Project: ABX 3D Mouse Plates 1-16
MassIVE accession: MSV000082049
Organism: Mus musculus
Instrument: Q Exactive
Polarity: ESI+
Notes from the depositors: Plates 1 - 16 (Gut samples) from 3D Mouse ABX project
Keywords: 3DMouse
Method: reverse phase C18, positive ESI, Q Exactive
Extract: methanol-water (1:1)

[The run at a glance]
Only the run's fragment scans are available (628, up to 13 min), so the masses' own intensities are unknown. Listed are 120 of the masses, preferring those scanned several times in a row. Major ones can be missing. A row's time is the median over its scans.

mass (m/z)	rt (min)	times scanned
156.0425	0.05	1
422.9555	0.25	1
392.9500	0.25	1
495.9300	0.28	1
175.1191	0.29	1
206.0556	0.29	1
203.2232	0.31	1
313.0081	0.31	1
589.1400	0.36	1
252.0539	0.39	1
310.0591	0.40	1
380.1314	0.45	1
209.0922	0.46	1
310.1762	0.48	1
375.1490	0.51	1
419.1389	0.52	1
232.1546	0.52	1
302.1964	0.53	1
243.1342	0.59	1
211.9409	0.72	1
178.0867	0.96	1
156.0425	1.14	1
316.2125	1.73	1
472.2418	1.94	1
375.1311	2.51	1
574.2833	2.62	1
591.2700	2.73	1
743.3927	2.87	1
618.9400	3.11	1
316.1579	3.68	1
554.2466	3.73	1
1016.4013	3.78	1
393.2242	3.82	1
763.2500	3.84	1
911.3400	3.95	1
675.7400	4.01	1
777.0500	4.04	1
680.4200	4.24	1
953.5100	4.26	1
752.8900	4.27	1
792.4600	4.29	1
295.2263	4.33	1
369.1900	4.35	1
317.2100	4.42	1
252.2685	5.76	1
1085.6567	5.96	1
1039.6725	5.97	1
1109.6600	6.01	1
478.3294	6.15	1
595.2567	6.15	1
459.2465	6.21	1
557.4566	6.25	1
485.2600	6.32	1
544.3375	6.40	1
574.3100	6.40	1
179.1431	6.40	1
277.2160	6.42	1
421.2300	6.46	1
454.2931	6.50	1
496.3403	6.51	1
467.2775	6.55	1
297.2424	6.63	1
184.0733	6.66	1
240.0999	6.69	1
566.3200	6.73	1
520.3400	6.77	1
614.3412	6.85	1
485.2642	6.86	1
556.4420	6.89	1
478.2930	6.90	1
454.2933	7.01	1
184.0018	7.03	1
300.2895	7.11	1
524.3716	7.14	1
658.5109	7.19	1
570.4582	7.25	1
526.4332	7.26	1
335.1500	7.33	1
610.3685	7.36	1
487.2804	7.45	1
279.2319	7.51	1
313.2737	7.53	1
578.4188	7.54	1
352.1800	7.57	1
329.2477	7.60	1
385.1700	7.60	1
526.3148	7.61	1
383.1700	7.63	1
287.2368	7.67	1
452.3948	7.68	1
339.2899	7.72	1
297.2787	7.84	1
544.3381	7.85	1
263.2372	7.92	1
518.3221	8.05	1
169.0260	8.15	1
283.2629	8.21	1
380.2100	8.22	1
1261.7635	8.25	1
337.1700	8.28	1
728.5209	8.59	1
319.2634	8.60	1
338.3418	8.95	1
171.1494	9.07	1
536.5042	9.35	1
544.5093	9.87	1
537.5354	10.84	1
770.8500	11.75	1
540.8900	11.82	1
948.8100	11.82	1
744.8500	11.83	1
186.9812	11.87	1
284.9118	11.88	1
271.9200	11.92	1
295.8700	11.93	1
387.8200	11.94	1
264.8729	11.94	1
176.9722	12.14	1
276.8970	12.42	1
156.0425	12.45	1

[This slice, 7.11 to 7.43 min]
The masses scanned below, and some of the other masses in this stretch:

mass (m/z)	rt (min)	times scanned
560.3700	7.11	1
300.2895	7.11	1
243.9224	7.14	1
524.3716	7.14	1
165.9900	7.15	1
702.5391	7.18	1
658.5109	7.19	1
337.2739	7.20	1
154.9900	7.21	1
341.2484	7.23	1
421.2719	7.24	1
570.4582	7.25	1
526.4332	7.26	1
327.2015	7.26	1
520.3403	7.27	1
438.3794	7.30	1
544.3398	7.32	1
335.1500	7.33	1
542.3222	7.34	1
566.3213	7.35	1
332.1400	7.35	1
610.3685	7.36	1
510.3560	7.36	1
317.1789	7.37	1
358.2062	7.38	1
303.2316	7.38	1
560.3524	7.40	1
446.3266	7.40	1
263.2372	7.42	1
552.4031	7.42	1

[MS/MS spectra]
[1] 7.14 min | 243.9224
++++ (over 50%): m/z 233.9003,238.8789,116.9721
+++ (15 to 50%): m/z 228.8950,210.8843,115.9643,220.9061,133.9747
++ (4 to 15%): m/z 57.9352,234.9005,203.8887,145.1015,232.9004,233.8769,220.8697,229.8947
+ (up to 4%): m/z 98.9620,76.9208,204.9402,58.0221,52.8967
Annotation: Reads as inorganic or metal-containing ion.

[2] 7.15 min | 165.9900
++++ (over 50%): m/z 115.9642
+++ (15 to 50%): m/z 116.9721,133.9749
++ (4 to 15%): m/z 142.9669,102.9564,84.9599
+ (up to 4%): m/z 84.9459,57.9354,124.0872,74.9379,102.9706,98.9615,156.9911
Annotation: Reads as inorganic or metal-containing ion.

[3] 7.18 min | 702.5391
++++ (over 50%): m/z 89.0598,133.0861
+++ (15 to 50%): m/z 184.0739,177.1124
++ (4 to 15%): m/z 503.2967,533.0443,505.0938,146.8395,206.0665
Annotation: Ion C35H76NO12+, likely [M+NH4]+ of C35H72O12; structure open.
Candidates for C35H72O12 [M+NH4]+, with the chance of each: CCCCCCCCCCCCCOCCOCCOCCOCCOCCOCCOCCOCCOCCOCCOCCO: 0.46; CC(C)CCCCCCCCCCOCCOCCOCCOCCOCCOCCOCCOCCOCCOCCOCCO: 0.04; not listed: 0.50
Peak formulas, by exact mass: 89.0598 C4H9O2+; 133.0861 C6H13O3+; 177.1124 C8H17O4+; 206.0665 C7H12NO6+

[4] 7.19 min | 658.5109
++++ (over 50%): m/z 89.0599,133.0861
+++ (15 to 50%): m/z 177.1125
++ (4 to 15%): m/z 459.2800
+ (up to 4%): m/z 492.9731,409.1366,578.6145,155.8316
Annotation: Ion C33H72NO11+, likely [M+NH4]+ of C33H68O11; structure open.
Candidates for C33H68O11 [M+NH4]+, with the chance of each: C13-Alcohol-10-ethoxylate, CCCCCCCCCCCCCOCCOCCOCCOCCOCCOCCOCCOCCOCCOCCO: 0.23; CCCCCCCCCCCC(C)OCCOCCOCCOCCOCCOCCOCCOCCOCCOCCO: 0.20; CC(C)CCCCCCCCCCOCCOCCOCCOCCOCCOCCOCCOCCOCCOCCO: 0.05; not listed: 0.52
Peak formulas, by exact mass: 89.0599 C4H9O2+; 133.0861 C6H13O3+; 177.1125 C8H17O4+; 459.2800 C20H43O11+

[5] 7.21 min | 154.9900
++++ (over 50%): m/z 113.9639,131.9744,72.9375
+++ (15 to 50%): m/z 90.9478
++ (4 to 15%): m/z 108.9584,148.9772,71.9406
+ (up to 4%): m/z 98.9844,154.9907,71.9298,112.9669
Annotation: Reads as inorganic or metal-containing ion.

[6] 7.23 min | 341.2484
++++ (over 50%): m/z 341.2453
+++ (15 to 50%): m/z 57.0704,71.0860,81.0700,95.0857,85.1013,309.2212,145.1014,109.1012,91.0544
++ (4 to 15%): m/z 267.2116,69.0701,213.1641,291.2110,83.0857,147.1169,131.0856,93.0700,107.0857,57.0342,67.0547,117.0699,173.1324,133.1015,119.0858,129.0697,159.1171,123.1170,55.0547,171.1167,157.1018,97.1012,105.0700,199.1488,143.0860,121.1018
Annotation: Ranked ion formulas (unconfirmed): C23H33O2+ 0.86. Under C23H33O2+: assigned ions: 309.2212 C22H29O+, 291.2110 C22H27+, 267.2116 C20H27+, 213.1641 C16H21+, 199.1488 C15H19+, 173.1324 C13H17+, 171.1167 C13H15+, 159.1171 C12H15+, 157.1018 C12H13+, 147.1169 C11H15+, 145.1014 C11H13+, 143.0860 C11H11+, 133.1015 C10H13+, 131.0856 C10H11+, 129.0697 C10H9+, 123.1170 C9H15+, 121.1018 C9H13+, 119.0858 C9H11+, 117.0699 C9H9+, 109.1012 C8H13+, 107.0857 C8H11+, 105.0700 C8H9+, 97.1012 C7H13+, 95.0857 C7H11+, 93.0700 C7H9+, 91.0544 C7H7+, 85.1013 C6H13+, 83.0857 C6H11+, 81.0700 C6H9+, 71.0860 C5H11+, 69.0701 C5H9+, 67.0547 C5H7+, 57.0704 C4H9+, 57.0342 C3H5O+, 55.0547 C4H7+. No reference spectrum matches.

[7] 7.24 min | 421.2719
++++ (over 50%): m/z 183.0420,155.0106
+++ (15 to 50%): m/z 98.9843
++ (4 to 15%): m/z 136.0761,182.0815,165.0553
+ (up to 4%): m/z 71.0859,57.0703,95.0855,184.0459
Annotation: Tentative composition C21H42O6P+. Possibly formed in the source.
Peak formulas, by exact mass: 98.9843 H4O4P+; 155.0106 C3H8O5P+; 165.0553 C9H9O3+; 183.0420 C5H12O5P+

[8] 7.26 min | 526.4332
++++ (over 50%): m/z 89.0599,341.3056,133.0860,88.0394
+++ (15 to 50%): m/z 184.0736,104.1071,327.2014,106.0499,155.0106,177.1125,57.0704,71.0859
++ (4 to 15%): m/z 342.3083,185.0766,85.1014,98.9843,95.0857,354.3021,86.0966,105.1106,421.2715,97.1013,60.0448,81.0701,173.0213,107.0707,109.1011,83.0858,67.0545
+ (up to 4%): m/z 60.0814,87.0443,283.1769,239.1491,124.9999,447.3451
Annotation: Fragments with one fitting formula: 133.0860 C6H13O3+, 106.0499 C3H8NO3+, 104.1071 C5H14NO+, 97.1013 C7H13+, 95.0857 C7H11+, 89.0599 C4H9O2+, 88.0394 C3H6NO2+, 86.0966 C5H12N+, 85.1014 C6H13+, 81.0701 C6H9+, 71.0859 C5H11+, 60.0448 C2H6NO+, 57.0704 C4H9+. Possible markers: 133.0860 (polyethylene glycol unit), 104.1071 (choline), 89.0599 (polyethylene glycol unit). Formula: undetermined. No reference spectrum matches.

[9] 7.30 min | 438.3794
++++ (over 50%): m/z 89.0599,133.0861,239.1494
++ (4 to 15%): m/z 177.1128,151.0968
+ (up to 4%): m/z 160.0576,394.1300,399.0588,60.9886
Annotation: Ion C23H52NO6+, likely [M+NH4]+ of C23H48O6; structure open. Likely class: Organooxygen compounds.
Candidates for C23H48O6 [M+NH4]+, with the chance of each: 2-[2-[2-[2-(2-tridecoxyethoxy)ethoxy]ethoxy]ethoxy]ethanol, CCCCCCCCCCCCCOCCOCCOCCOCCOCCO: 0.13; CCCCCCCCCCCC(C)OCCOCCOCCOCCOCCO (in silico): 0.08; CCCCCCCC(CCCCC)OCCOCCOCCOCCOCCO: 0.03; not listed: 0.76
Peak formulas, by exact mass: 151.0968 C6H15O4+; 239.1494 C10H23O6+

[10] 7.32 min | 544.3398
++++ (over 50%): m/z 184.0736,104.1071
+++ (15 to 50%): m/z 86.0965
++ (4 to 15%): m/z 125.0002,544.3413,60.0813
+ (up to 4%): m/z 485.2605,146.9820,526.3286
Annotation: Tentatively the lipid LPC 20:4 (C28H50NO7P, [M+H]+).
Peak formulas, by exact mass: 60.0813 C3H10N+; 86.0965 C5H12N+; 104.1071 C5H14NO+; 125.0002 C2H6O4P+; 184.0736 C5H15NO4P+; 544.3413 C28H51NO7P+ (precursor)

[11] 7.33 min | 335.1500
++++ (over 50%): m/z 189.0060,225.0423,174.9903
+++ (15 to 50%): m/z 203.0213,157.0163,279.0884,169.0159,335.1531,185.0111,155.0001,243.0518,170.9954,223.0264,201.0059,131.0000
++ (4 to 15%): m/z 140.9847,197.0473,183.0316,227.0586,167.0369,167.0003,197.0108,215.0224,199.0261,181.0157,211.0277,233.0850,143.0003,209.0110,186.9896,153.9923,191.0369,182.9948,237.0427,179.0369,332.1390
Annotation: Likely nickel adduct ion: NiC16H27N3O+.

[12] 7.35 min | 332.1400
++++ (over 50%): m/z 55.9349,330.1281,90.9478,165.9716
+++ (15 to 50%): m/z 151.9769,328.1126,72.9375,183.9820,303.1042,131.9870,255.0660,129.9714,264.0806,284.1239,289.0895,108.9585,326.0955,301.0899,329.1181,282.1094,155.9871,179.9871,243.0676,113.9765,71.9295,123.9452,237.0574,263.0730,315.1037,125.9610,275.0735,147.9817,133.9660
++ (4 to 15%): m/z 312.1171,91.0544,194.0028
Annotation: Likely iron adduct ion: FeC14H27N3ONa+.

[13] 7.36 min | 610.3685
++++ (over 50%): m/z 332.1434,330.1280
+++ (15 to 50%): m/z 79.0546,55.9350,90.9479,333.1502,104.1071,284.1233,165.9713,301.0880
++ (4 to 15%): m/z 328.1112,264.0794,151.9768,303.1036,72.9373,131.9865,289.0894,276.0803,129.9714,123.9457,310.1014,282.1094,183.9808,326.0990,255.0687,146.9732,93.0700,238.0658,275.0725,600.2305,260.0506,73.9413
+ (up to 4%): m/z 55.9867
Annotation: Fragments with one fitting formula: 104.1071 C5H14NO+, 93.0700 C7H9+, 79.0546 C6H7+. Possible markers: 104.1071 (choline). Formula: undetermined. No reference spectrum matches.

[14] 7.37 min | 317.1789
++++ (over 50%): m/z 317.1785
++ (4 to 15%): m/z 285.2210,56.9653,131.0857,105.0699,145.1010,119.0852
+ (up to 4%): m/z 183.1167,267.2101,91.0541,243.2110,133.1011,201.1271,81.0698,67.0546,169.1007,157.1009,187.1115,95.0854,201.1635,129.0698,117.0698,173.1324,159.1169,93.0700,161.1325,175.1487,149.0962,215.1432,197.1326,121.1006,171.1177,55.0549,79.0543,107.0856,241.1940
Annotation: Fragments with one fitting formula: 173.1324 C13H17+, 171.1177 C13H15+, 169.1007 C13H13+, 161.1325 C12H17+, 159.1169 C12H15+, 157.1009 C12H13+, 145.1010 C11H13+, 133.1011 C10H13+, 131.0857 C10H11+, 129.0698 C10H9+, 121.1006 C9H13+, 119.0852 C9H11+, 117.0698 C9H9+, 107.0856 C8H11+, 105.0699 C8H9+, 95.0854 C7H11+, 93.0700 C7H9+, 91.0541 C7H7+, 81.0698 C6H9+, 79.0543 C6H7+, 67.0546 C5H7+, 55.0549 C4H7+. Possible markers: 91.0541 (benzyl or tropylium). Formula: undetermined. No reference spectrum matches.

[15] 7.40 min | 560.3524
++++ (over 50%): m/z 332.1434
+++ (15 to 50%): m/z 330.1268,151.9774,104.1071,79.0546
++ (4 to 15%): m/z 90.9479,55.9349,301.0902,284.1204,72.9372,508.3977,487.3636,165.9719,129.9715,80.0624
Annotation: Fragments with one fitting formula: 104.1071 C5H14NO+, 79.0546 C6H7+. Possible markers: 104.1071 (choline). Formula: undetermined. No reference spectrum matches.

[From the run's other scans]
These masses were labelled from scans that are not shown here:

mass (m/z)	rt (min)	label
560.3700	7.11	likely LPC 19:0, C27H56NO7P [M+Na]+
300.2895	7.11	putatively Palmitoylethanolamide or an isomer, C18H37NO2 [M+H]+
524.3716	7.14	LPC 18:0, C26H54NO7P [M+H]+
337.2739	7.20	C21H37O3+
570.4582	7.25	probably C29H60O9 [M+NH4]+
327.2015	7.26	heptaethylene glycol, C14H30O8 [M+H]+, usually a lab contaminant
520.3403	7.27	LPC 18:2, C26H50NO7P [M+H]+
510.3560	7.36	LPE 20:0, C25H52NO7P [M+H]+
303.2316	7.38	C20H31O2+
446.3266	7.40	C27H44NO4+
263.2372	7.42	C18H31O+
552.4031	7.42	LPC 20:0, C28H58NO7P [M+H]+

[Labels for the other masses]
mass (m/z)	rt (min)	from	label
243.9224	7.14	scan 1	probably an inorganic or metal-containing ion
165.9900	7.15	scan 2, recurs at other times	probably an inorganic or metal-containing ion (perhaps background, or a peak's tail)
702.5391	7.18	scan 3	probably C35H72O12 [M+NH4]+
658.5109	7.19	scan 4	probably C33H68O11 [M+NH4]+
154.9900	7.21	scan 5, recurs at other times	probably an inorganic or metal-containing ion (perhaps background, or a peak's tail)
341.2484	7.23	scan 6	unassigned
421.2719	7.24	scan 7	tentatively C21H42O6P+
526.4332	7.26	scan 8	unassigned
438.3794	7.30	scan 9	probably C23H48O6 [M+NH4]+
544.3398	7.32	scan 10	tentatively LPC 20:4, C28H50NO7P [M+H]+
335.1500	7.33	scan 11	probably a nickel adduct ion
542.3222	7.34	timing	probably [M+Na]+ of the molecule that gives 520.3403 (LPC 18:2)
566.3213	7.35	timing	probably [M+Na]+ of the molecule that gives 544.3398 (tentatively LPC 20:4)
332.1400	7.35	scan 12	probably an iron adduct ion
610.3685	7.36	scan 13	unassigned
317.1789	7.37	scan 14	unassigned
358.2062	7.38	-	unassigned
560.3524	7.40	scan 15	unassigned

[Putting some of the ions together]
- At 7.27 min, 2 masses probably come from one molecule, LPC 18:2 (C26H50NO7P): 520.3403 [M+H]+ and 542.3222 [M+Na]+.
- At 7.32 min, 2 masses probably come from one molecule, tentatively LPC 20:4 (C28H50NO7P): 544.3398 [M+H]+ and 566.3213 [M+Na]+.